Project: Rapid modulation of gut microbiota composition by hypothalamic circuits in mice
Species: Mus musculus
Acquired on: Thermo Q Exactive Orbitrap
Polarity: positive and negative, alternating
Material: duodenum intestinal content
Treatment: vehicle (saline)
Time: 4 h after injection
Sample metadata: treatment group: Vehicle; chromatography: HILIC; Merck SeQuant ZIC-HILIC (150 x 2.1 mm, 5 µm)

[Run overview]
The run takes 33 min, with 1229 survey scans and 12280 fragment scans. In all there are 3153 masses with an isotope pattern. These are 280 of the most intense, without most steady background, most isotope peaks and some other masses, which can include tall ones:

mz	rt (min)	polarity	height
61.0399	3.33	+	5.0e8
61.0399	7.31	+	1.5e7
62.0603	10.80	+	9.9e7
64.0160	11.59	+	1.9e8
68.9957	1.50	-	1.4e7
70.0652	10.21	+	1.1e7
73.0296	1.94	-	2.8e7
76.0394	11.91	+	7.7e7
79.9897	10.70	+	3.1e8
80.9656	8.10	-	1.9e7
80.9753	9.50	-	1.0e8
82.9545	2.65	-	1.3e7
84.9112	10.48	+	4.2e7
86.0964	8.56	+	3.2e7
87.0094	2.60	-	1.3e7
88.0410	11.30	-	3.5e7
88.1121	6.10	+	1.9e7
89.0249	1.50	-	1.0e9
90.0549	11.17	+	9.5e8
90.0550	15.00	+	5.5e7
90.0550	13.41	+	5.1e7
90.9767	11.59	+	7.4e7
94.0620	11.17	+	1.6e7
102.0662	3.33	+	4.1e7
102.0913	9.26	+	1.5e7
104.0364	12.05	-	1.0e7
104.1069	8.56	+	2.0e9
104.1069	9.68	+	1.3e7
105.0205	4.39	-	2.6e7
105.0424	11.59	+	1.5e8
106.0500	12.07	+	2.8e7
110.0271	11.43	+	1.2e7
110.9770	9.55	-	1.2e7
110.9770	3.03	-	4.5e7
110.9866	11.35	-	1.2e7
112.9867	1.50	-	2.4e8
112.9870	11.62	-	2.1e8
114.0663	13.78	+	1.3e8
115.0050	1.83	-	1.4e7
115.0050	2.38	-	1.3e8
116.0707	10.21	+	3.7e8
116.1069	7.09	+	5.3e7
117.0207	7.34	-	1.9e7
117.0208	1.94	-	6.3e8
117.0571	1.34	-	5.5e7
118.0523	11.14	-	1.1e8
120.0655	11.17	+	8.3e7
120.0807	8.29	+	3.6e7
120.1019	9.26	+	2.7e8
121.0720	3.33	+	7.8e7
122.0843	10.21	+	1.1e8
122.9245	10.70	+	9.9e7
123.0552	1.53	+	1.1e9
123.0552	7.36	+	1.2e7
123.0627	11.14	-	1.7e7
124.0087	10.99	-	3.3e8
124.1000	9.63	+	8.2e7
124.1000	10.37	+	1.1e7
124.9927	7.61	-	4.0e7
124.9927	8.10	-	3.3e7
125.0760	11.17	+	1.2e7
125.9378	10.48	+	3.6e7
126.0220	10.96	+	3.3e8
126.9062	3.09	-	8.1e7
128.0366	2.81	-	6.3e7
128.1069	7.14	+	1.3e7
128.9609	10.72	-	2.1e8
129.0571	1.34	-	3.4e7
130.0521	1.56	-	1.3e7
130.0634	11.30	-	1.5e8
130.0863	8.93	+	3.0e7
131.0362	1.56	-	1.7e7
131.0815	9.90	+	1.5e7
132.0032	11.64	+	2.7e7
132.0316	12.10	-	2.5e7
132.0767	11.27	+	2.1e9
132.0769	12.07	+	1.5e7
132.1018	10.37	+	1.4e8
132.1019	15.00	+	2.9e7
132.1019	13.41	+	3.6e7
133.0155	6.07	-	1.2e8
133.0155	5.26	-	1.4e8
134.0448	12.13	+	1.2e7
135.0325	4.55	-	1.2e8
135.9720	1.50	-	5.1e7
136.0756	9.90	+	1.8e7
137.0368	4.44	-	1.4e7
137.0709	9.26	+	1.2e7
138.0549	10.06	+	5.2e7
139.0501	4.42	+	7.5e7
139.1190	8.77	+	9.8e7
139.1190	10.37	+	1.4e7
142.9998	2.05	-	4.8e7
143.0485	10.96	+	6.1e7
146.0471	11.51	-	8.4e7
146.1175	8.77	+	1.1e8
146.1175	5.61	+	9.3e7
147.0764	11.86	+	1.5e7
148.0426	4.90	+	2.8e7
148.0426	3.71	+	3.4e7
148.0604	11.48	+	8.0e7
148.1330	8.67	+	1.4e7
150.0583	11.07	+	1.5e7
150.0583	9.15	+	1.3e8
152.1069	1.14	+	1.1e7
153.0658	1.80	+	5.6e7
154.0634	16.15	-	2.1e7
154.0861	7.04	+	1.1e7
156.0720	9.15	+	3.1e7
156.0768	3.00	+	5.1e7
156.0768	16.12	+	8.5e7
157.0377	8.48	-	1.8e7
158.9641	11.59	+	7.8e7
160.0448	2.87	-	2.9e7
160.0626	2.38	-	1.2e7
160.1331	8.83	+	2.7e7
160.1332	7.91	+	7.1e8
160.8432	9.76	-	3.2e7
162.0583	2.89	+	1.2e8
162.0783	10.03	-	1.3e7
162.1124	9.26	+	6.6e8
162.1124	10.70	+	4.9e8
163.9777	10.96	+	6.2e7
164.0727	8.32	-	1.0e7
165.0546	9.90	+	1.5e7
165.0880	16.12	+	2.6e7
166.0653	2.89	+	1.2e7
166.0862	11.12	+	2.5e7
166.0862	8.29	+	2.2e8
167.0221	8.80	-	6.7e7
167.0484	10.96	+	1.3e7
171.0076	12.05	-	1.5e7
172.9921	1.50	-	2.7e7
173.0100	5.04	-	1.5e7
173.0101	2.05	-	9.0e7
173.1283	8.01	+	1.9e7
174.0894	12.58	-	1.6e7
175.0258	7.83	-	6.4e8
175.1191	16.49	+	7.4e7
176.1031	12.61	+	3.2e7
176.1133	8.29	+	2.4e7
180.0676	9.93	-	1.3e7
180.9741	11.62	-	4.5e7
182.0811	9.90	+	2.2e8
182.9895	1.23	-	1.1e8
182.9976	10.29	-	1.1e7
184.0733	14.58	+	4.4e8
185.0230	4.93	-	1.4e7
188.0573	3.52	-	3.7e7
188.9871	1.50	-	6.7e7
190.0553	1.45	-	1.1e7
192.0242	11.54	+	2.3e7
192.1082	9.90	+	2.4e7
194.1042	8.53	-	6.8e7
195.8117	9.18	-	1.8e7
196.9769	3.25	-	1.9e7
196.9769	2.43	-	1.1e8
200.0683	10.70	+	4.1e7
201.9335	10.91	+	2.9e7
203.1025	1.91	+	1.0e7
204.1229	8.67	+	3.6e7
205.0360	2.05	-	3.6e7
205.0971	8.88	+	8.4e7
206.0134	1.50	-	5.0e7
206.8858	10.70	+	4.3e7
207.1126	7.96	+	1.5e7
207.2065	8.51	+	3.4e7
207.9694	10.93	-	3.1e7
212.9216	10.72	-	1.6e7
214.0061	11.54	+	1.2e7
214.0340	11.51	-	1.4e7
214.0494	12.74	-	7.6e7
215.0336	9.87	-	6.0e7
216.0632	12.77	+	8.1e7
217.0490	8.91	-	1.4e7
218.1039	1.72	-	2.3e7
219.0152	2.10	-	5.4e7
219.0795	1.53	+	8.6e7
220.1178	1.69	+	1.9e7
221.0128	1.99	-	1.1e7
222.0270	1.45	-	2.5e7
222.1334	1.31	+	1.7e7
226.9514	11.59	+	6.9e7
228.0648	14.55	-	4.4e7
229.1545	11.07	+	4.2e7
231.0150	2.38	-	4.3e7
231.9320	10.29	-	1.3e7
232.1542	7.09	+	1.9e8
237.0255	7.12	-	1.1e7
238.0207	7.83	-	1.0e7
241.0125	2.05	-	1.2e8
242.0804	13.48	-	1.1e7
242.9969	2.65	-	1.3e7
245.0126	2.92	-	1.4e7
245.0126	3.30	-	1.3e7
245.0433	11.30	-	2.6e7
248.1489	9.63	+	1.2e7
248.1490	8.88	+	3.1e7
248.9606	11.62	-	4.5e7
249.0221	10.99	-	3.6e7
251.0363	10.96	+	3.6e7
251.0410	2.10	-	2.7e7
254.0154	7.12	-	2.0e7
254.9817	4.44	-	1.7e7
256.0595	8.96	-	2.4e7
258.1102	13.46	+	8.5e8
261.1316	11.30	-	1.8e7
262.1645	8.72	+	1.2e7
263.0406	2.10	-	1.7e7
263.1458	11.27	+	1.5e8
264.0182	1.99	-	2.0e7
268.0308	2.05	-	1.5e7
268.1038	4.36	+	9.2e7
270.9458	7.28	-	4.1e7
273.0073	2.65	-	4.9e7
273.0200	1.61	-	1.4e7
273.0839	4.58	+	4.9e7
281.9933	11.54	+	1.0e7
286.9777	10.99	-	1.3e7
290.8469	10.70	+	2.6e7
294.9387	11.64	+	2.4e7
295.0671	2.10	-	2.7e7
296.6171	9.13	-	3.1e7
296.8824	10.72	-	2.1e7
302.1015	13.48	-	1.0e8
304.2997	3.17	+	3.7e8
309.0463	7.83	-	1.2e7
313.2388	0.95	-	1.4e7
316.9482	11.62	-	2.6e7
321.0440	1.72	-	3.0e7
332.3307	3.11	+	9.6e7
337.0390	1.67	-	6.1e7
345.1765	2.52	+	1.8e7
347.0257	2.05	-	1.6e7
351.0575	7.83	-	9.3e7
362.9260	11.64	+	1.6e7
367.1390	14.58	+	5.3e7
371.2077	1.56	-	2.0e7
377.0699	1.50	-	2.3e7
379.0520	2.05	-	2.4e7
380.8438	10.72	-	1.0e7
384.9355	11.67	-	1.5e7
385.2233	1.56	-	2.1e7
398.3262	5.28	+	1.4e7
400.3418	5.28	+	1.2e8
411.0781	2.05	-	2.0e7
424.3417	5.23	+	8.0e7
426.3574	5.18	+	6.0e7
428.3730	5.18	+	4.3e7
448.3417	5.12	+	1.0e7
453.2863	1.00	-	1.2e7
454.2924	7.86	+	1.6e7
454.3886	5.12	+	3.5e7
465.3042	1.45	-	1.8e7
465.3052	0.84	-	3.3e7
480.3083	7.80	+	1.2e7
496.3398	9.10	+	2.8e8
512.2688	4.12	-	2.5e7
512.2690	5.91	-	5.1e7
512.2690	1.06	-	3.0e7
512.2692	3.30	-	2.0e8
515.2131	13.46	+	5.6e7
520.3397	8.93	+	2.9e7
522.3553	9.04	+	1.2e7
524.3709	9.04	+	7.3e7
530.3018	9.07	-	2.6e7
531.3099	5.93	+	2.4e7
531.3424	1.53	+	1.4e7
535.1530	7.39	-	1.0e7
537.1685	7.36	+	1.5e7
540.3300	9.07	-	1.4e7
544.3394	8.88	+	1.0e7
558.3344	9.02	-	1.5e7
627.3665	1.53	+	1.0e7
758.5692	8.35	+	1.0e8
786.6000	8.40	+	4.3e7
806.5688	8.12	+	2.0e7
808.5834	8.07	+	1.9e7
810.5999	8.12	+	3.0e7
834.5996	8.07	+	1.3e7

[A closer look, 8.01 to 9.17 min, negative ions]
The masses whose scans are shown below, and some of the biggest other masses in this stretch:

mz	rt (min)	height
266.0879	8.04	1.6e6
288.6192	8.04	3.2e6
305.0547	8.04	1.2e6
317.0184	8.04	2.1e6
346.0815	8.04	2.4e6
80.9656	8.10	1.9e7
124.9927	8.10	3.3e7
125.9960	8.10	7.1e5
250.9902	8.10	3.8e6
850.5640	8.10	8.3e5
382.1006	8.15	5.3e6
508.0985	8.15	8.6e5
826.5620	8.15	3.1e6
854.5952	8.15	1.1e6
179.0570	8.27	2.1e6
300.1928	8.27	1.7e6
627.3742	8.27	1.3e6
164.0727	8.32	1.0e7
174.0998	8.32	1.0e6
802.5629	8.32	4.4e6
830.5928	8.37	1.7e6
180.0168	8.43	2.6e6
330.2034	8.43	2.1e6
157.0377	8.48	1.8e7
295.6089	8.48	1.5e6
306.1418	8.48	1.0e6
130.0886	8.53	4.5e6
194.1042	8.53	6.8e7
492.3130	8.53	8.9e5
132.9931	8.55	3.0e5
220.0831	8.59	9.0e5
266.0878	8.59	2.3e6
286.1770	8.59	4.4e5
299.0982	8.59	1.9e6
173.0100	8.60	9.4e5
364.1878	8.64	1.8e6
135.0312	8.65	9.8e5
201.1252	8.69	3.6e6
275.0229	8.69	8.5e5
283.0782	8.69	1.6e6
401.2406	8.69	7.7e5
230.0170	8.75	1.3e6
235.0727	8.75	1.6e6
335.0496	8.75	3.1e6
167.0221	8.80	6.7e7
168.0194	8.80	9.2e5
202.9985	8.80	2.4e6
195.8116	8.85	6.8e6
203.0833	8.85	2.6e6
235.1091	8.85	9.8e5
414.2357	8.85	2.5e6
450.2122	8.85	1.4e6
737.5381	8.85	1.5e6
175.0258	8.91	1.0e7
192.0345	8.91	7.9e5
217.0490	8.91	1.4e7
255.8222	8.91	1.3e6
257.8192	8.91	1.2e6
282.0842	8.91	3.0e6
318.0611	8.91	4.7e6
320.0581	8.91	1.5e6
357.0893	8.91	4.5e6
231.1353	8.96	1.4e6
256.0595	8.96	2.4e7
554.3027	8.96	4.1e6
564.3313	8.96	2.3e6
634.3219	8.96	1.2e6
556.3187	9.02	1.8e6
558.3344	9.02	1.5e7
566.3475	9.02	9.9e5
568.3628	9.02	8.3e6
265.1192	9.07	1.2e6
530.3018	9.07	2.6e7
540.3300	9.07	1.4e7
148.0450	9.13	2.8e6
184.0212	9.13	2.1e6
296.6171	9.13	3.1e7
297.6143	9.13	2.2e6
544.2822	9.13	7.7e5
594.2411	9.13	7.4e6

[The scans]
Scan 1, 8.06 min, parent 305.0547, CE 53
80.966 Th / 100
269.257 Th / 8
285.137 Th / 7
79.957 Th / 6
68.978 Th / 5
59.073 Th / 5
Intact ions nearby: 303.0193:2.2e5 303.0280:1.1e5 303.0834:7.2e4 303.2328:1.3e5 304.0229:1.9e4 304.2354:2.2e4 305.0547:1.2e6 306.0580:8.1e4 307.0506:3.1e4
Reads as inorganic or metal-containing ion.

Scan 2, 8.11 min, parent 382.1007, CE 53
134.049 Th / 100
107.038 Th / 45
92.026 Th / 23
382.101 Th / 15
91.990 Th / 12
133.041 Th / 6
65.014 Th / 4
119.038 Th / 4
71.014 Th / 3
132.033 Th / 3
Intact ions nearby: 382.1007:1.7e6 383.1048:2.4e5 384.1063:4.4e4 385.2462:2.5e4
The ion is C14H16N5O8-.
Structure candidates for C14H17N5O8 [M-H]-, most likely first: S-N6-succinyladenosine, O=C(O)CC(Nc1ncnc2c1ncn2C1OC(CO)C(O)C1O)C(=O)O 37%; none of these 63%
Fragment ions: 65.014 = C3HN2-; 92.026 = C4H2N3-; 107.038 = C6H5NO-•; 133.041 = C7H5N2O-; 134.049 = C7H6N2O-•; 382.101 = C14H16N5O8- (precursor)

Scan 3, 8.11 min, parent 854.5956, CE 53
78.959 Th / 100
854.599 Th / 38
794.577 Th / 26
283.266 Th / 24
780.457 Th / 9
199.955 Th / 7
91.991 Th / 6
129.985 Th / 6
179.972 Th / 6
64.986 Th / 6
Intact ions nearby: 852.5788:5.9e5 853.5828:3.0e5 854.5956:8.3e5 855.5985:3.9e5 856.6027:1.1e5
Ion formula probably C47H85NO10P-.
Fragment ions: 78.959 = O3P-; 283.266 = C18H35O2-; 854.599 = C47H85NO10P- (precursor)

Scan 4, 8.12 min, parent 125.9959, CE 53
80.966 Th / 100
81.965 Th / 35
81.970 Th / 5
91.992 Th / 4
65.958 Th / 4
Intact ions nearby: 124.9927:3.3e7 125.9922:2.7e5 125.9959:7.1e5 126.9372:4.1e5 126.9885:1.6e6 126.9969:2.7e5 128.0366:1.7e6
Reads as inorganic or metal-containing ion.

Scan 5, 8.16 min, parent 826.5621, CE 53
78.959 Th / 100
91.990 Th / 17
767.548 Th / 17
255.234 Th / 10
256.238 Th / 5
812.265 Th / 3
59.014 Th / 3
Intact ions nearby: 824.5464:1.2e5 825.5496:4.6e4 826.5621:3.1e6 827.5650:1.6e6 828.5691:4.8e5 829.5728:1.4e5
Ion formula probably C45H81NO10P-. A better scan would help confirm this.
Fragment ions: 78.959 = O3P-; 255.234 = C16H31O2-; 767.548 = C43H78NO8P-•

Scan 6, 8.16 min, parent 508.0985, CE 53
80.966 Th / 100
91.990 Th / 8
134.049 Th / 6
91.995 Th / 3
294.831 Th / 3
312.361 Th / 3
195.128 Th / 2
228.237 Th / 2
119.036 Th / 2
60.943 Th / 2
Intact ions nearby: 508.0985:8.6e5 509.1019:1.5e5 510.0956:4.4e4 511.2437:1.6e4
Formula: undetermined. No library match.

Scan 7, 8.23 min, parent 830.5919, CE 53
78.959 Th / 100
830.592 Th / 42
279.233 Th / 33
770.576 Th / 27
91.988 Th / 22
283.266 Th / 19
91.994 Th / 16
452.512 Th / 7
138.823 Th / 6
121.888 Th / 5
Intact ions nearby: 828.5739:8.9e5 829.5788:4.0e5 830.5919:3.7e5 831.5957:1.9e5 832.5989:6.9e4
Fragments are those of a phosphatidylcholine. Mass fits PC 18:0_18:2, C44H84NO8P, as [M+HCOO]-. Double-bond positions are not determined.
Fragment ions: 78.959 = O3P-; 279.233 = C18H31O2-; 830.592 = C45H85NO10P- (precursor)

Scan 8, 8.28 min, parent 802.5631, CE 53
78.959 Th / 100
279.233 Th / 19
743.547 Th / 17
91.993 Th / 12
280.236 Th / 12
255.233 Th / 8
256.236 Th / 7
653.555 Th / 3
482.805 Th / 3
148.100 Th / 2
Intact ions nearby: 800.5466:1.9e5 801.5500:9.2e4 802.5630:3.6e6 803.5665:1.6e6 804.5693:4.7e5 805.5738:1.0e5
C43H81NO10P-; most likely C42H80NO8P as [M+HCOO]-. No structure assigned. A better scan would help confirm this.
Fragment ions: 78.959 = O3P-; 255.233 = C16H31O2-; 279.233 = C18H31O2-; 743.547 = C41H78NO8P-•

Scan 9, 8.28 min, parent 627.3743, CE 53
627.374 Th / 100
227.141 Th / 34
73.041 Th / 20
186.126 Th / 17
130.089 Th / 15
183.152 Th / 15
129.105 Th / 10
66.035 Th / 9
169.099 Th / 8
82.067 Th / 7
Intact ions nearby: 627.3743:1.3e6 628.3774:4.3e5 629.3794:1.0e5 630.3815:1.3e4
Small ions: 73.041 C2H5N2O-, 66.035 C4H4N-. Formula: undetermined. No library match.

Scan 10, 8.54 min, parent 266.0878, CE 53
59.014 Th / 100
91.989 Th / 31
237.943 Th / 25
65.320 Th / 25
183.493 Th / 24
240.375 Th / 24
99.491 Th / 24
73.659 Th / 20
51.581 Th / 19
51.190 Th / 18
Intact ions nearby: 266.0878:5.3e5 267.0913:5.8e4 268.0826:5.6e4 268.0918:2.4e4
The ion is C9H16NO8-. A better scan would help confirm this. Some main peaks are unassigned, so the spectrum may be mixed.

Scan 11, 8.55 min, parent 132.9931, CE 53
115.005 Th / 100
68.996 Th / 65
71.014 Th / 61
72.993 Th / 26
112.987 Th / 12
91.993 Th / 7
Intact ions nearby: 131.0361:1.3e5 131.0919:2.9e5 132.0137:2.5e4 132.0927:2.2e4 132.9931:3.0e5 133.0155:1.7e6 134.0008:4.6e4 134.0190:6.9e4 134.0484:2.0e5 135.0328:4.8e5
Small ions: 71.014 C3H3O2-. Formula: undetermined. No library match. The spectrum may be mixed.

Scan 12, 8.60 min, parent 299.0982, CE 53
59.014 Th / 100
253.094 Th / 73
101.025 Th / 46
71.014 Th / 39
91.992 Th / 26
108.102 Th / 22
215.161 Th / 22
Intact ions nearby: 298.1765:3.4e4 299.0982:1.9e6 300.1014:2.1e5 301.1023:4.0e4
The ion is C10H19O10-.
Fragment ions: 59.014 = C2H3O2-; 71.014 = C3H3O2-; 101.025 = C4H5O3-; 253.094 = C9H17O8- (loss of CH2O2)

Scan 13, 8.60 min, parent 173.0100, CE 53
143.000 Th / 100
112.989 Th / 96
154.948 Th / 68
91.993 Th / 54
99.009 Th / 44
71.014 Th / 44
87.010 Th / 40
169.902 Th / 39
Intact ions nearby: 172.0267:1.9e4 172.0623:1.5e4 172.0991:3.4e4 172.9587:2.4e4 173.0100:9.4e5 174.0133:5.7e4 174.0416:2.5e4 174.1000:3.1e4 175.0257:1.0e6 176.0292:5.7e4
The ion is C6H5O6-.

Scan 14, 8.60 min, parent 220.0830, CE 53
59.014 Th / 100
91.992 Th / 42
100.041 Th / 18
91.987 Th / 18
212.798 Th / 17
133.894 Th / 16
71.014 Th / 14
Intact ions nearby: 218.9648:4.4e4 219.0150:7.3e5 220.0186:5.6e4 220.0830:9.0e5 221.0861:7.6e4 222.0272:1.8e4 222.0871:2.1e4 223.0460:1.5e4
Ion formula probably C8H14NO6-.
Structure candidates for C8H15NO6 [M-H]-, most likely first: N-Acetyl-D-Mannosamine, CC(=O)NC(C=O)C(O)C(O)C(O)CO 16%; N-acetylglucosamine, CC(=O)NC1C(O)OC(CO)C(O)C1O 7%; none of these 77%
Fragment ions: 59.014 = C2H3O2-; 71.014 = C3H3O2-; 100.041 = C4H6NO2-

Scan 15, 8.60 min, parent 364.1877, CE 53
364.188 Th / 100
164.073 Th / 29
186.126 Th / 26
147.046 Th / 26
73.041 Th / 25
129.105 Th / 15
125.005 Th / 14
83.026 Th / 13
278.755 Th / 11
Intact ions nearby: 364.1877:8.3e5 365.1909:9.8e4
The ion is C18H26N3O5-.
Fragment ions: 73.041 = C2H5N2O-; 83.026 = C3H3N2O-; 147.046 = C9H7O2-; 186.126 = C8H16N3O2-; 364.188 = C18H26N3O5- (precursor)

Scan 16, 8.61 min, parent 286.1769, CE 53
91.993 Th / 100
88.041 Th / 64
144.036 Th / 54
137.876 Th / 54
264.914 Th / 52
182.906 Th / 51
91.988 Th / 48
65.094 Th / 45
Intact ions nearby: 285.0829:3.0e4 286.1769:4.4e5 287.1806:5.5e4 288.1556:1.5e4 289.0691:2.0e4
Ion formula probably C13H24N3O4-. A better scan would help confirm this. Some main peaks are unassigned, so the spectrum may be mixed.

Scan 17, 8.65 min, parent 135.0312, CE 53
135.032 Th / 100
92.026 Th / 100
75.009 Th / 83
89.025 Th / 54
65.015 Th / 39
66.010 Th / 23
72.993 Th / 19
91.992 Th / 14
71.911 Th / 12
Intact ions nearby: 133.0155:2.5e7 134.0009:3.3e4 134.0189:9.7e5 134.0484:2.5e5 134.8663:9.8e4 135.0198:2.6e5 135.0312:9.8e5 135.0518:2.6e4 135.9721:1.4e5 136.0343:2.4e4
The ion is C5H3N4O-.

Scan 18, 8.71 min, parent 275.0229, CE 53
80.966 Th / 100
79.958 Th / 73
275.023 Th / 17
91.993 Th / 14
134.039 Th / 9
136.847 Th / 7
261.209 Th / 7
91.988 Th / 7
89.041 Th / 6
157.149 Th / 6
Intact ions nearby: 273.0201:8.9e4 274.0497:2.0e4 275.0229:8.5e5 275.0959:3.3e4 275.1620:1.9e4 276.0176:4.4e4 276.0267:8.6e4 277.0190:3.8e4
Ion formula probably C10H11O7S-.
Fragment ions: 80.966 = HO3S-; 89.041 = C7H5-; 275.023 = C10H11O7S- (precursor)

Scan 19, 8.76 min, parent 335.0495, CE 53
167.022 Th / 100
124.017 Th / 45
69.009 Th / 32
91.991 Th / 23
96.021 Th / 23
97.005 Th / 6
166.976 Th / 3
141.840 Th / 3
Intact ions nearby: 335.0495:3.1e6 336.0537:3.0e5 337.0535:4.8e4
The ion is C10H7N8O6-.
Fragment ions: 69.009 = C2HN2O-; 96.021 = C3H2N3O-; 97.005 = C3HN2O2-

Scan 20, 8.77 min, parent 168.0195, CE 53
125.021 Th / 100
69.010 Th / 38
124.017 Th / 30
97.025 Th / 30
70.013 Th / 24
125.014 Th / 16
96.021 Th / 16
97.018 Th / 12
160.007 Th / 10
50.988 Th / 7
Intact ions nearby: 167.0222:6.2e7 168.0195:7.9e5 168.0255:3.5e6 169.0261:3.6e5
Formula: undetermined. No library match. The spectrum may be mixed.

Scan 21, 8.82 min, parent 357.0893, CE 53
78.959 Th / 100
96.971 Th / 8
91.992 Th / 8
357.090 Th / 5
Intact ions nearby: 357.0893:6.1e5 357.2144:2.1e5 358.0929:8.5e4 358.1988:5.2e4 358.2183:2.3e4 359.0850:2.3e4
Likely Phosphopantetheine, CC(C)(COP(=O)(O)O)C(O)C(=O)NCCC(=O)NCCS (C11H23N2O7PS, [M-H]-).
Structure candidates for C11H23N2O7PS [M-H]-, most likely first: Phosphopantetheine, CC(C)(COP(=O)(O)O)C(O)C(=O)NCCC(=O)NCCS 79%; none of these 21%
Fragment ions: 78.959 = O3P- metaphosphate; 357.090 = C11H22N2O7PS- (precursor)

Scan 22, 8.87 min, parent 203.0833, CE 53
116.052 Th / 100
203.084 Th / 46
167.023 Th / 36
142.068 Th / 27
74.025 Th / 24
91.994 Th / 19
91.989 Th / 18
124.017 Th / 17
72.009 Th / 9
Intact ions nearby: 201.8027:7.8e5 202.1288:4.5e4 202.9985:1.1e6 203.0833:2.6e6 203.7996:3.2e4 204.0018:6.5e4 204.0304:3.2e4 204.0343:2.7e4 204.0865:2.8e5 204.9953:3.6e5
Ion formula probably C11H11N2O2-. A better scan would help confirm this. Some main peaks are unassigned, so the spectrum may be mixed.

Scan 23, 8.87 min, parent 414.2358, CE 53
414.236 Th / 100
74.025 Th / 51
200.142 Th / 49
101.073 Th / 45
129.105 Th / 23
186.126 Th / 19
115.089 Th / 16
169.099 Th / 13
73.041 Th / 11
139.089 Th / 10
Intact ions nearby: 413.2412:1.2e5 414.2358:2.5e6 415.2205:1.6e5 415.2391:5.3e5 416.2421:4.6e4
C18H32N5O6-; most likely C18H33N5O6 as [M-H]-. No structure assigned.
Structure candidates for C18H33N5O6 [M-H]-, most likely first: CCC(C)C(N)C(=O)NCC(=O)NC(C(=O)NC(C)C(=O)NCC(=O)O)C(C)C 15%; CC(NC(=O)C(N)C(C)C)C(=O)NC(C(=O)NC(C)C(=O)NCC(=O)O)C(C)C 7%; CC(C)CC(N)C(=O)NCC(=O)NC(C(=O)NC(C)C(=O)NCC(=O)O)C(C)C (in silico) 3%; none of these 75%
Fragment ions: 73.041 = C2H5N2O-; 74.025 = C2H4NO2-; 101.073 = C4H9N2O-; 414.236 = C18H32N5O6- (precursor)

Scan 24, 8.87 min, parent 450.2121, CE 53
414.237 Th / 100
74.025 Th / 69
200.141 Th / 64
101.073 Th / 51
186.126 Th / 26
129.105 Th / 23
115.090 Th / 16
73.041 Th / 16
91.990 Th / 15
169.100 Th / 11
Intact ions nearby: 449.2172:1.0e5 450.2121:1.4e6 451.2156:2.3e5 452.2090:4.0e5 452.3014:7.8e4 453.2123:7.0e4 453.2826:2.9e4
Appears at about the same time as scan 23, and together they fit one molecule, C18H33N5O6, as [M-H]- there and [M+Cl]- here. So this ion is probably C18H33ClN5O6-.
Structure candidates for C18H33N5O6 [M+Cl]-, most likely first: CCC(C)C(N)C(=O)NCC(=O)NC(C(=O)NC(C)C(=O)NCC(=O)O)C(C)C 10%; CC(C)CC(N)C(=O)NCC(=O)NC(C(=O)NC(C)C(=O)NCC(=O)O)C(C)C (in silico) 8%; none of these 82%
Fragment ions: 73.041 = C2H5N2O-; 74.025 = C2H4NO2-; 200.141 = C9H18N3O2-; 414.237 = C18H32N5O6- (loss of HCl)

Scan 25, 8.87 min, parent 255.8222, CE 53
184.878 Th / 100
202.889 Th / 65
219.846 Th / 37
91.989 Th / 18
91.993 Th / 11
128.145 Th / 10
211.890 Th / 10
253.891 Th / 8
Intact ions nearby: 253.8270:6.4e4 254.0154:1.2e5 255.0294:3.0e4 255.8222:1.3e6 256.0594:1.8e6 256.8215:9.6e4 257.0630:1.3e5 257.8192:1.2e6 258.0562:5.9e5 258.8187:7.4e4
Reads as inorganic or metal-containing ion. The spectrum may be mixed.

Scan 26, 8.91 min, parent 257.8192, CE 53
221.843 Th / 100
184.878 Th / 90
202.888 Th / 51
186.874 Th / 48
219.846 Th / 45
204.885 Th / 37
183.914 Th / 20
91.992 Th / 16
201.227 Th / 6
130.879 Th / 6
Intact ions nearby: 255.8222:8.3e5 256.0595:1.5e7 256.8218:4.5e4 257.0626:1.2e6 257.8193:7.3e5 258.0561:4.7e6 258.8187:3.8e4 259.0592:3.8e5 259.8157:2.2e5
Reads as inorganic or metal-containing ion. The spectrum may be mixed.

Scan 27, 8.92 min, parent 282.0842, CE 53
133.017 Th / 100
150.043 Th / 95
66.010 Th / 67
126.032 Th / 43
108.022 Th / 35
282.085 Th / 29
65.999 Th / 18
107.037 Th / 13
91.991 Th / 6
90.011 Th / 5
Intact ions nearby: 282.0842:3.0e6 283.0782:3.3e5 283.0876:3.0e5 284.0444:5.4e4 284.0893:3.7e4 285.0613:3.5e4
Neutral formula C10H13N5O5 ([M-H]-); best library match Guanosine, SMILES Nc1nc(=O)c2ncn(C3OC(CO)C(O)C3O)c2[nH]1.
Fragment ions: 65.999 = C3NO-; 90.011 = C4N3-; 107.037 = C6H5NO-•; 108.022 = C6H4O2-•; 126.032 = C6H6O3-•; 150.043 = C7H6N2O2-•; 282.085 = C10H12N5O5- (precursor)

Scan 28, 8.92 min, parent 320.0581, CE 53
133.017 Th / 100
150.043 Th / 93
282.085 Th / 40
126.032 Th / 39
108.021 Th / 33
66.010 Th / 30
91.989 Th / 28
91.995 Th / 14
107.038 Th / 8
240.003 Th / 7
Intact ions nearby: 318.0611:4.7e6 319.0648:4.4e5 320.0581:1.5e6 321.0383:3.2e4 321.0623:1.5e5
Likely Guanosine, Nc1nc2c(ncn2C2OC(CO)C(O)C2O)c(=O)[nH]1 (C10H13N5O5, [M+Cl]-). The selected precursor is its M+2 isotope peak.

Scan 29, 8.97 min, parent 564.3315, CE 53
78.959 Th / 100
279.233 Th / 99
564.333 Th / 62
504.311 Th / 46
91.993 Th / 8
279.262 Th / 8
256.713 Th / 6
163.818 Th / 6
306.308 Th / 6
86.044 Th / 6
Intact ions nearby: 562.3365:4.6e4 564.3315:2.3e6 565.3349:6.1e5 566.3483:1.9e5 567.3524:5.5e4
Level 3: LPC 18:2 | C26H50NO7P | [M+HCOO]-.
Fragment ions: 78.959 = O3P-; 279.233 = C18H31O2-; 504.311 = C25H47NO7P- (loss of C2H4O2); 564.333 = C27H51NO9P- (precursor)

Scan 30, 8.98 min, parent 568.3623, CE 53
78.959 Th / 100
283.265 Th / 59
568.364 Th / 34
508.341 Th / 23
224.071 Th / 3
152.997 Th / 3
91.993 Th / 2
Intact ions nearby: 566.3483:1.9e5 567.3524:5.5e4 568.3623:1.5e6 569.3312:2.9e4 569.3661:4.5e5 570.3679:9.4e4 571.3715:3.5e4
Lipid: LPC 18:0 (C26H54NO7P, [M+HCOO]-).
Fragment ions: 78.959 = O3P-; 283.265 = C18H35O2-; 508.341 = C25H51NO7P- (loss of C2H4O2); 568.364 = C27H55NO9P- (precursor)

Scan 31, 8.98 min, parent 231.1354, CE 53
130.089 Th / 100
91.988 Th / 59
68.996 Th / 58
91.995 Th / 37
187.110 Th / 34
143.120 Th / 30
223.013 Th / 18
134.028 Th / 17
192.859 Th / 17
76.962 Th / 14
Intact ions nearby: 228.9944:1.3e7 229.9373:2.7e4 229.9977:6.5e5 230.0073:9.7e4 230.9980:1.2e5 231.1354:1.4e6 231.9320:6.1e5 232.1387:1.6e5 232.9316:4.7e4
The ion is C10H19N2O4-. A better scan would help confirm this. Some main peaks are unassigned, so the spectrum may be mixed.

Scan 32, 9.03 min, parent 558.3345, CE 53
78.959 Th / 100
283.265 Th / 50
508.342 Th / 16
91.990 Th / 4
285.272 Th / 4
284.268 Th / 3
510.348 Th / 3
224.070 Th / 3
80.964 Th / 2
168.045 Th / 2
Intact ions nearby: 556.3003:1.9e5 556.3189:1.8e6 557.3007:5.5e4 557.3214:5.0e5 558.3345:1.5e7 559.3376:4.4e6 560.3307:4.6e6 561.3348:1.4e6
Elutes with scan 30, and together they fit one molecule, C26H54NO7P, as [M+HCOO]- there and [M+Cl]- here. A weak lead: LPC 18:0, C26H54NO7P, [M+Cl]-.
Fragment ions: 283.265 = C18H35O2-

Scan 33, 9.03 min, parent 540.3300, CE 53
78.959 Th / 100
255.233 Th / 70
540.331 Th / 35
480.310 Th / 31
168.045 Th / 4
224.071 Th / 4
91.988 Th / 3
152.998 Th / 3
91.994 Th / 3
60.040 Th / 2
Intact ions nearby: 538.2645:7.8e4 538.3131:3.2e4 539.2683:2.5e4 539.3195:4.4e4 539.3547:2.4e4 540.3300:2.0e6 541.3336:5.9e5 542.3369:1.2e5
lysophosphatidylcholine; LPC 16:0; C24H50NO7P; [M+HCOO]-.
Fragment ions: 78.959 = O3P-; 255.233 = C16H31O2-; 480.310 = C23H47NO7P- (loss of C2H4O2); 540.331 = C25H51NO9P- (precursor)

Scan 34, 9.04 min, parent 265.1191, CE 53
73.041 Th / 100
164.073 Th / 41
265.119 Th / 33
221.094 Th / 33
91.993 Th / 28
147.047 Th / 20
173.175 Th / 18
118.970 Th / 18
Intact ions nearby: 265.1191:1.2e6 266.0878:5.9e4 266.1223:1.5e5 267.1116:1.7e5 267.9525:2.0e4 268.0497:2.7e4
Likely H-Thr-Phe-OH, CC(O)C(N)C(=O)NC(Cc1ccccc1)C(=O)O or a close isomer (C13H18N2O4, [M-H]-). Class: Carboxylic acids and derivatives. A better scan would help confirm this.
Fragment ions: 73.041 = C2H5N2O-; 164.073 = C9H10NO2-; 221.094 = C11H13N2O3- (loss of C2H4O); 265.119 = C13H17N2O4- (precursor)

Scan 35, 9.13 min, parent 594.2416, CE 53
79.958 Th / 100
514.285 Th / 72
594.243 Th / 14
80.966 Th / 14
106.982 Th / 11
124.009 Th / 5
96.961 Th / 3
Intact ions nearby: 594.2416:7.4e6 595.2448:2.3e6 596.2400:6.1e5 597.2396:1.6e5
C26H44NO10S2-; most likely C26H45NO10S2 as [M-H]-. No structure assigned.
Structure candidates for C26H45NO10S2 [M-H]-, most likely first: CC(CCC(=O)NCCS(=O)(=O)O)C1CCC2C3C(OS(=O)(=O)O)CC4CC(O)CCC4(C)C3CC(O)C12C 13%; CC(CCC(=O)NCCS(=O)(=O)O)C1CCC2C3C(OS(=O)(=O)O)C(O)C4CC(O)CCC4(C)C3CCC12C 11%; 3-Sulfocholyltaurine, CC(CCC(=O)NCCS(=O)(=O)O)C1CCC2C3C(O)CC4CC(OS(=O)(=O)O)CCC4(C)C3CC(O)C12C 10%; none of these 66%
Fragment ions: 80.966 = HO3S-; 514.285 = C26H44NO7S- (loss of SO3); 594.243 = C26H44NO10S2- (precursor)

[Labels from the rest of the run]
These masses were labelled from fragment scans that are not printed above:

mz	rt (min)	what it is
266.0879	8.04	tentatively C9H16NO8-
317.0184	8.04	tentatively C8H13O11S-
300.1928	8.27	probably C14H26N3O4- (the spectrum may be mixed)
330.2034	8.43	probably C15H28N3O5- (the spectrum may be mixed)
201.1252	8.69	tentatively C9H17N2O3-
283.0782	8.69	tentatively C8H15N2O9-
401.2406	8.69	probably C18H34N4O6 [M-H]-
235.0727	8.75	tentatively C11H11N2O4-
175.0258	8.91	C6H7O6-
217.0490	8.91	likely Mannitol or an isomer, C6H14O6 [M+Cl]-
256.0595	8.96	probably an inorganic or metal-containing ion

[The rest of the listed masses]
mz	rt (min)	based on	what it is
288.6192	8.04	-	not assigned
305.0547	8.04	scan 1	probably an inorganic or metal-containing ion
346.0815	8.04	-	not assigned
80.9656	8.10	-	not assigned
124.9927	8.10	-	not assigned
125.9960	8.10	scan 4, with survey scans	probably an isotope peak of 124.9927
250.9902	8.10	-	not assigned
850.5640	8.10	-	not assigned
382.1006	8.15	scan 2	C14H16N5O8-
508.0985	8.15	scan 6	not assigned
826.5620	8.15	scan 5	tentatively C45H81NO10P-
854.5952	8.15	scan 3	tentatively C47H85NO10P-
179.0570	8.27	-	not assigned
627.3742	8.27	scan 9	not assigned
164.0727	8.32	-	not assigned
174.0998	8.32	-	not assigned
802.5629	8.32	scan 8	probably C42H80NO8P [M+HCOO]-
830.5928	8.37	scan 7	PC 18:0_18:2, C44H84NO8P [M+HCOO]-
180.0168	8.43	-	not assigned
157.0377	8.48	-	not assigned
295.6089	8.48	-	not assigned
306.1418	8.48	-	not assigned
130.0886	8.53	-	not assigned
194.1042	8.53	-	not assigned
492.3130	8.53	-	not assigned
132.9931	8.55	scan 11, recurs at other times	not assigned (perhaps background, or a peak's tail)
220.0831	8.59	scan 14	tentatively C8H14NO6-
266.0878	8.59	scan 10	probably C9H16NO8- (the spectrum may be mixed)
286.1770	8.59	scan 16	tentatively C13H24N3O4- (the spectrum may be mixed)
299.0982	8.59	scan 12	C10H19O10-
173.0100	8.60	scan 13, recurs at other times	probably C6H5O6- (perhaps background, or a peak's tail)
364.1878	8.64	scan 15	C18H26N3O5-
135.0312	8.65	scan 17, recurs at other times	probably C5H3N4O- (perhaps background, or a peak's tail)
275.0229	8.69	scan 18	tentatively C10H11O7S-
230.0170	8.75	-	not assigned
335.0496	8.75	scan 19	C10H7N8O6-
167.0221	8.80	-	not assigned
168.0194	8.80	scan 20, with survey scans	probably an isotope peak of 167.0221
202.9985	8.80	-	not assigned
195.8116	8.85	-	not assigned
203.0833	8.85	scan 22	tentatively C11H11N2O2- (the spectrum may be mixed)
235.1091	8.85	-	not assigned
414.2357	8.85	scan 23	probably C18H33N5O6 [M-H]-
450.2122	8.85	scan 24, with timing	probably [M+Cl]- of the molecule that gives 414.2357 (C18H33N5O6)
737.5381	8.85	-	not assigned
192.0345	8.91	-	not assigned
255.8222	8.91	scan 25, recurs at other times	probably an inorganic or metal-containing ion (perhaps background, or a peak's tail)
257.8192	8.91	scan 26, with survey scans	probably an isotope peak of 255.8222
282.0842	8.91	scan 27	putatively Guanosine, C10H13N5O5 [M-H]-
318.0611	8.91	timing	probably [M+Cl]- of the molecule that gives 282.0842 (putatively Guanosine)
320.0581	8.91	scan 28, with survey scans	probably an isotope peak of 318.0611
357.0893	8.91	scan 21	likely Phosphopantetheine, C11H23N2O7PS [M-H]-
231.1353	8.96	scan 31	probably C10H19N2O4- (the spectrum may be mixed)
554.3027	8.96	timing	probably [M+Cl]- of the molecule that gives 564.3313 (LPC 18:2)
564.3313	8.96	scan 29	LPC 18:2, C26H50NO7P [M+HCOO]-
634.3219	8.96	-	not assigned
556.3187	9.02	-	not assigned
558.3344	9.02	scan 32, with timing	probably [M+Cl]- of the molecule that gives 568.3628 (LPC 18:0)
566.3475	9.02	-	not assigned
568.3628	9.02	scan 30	LPC 18:0, C26H54NO7P [M+HCOO]-
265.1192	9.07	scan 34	likely H-Thr-Phe-OH or an isomer, C13H18N2O4 [M-H]-
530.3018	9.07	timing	probably [M+Cl]- of the molecule that gives 540.3300 (LPC 16:0)
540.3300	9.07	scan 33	LPC 16:0, C24H50NO7P [M+HCOO]-
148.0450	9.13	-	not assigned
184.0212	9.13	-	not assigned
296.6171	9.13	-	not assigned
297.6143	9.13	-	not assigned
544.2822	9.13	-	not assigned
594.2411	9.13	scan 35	probably C26H45NO10S2 [M-H]-

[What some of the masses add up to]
- At 8.85 min, 2 masses probably come from one molecule, C18H33N5O6: 414.2357 [M-H]- and 450.2122 [M+Cl]-.
- At 8.91 min, 2 masses probably come from one molecule, putatively Guanosine (C10H13N5O5): 282.0842 [M-H]- and 318.0611 [M+Cl]-.
- At 8.96 min, 2 masses probably come from one molecule, LPC 18:2 (C26H50NO7P): 564.3313 [M+HCOO]- and 554.3027 [M+Cl]-.
- At 9.02 min, 2 masses probably come from one molecule, LPC 18:0 (C26H54NO7P): 568.3628 [M+HCOO]- and 558.3344 [M+Cl]-.
- At 9.07 min, 2 masses probably come from one molecule, LPC 16:0 (C24H50NO7P): 540.3300 [M+HCOO]- and 530.3018 [M+Cl]-.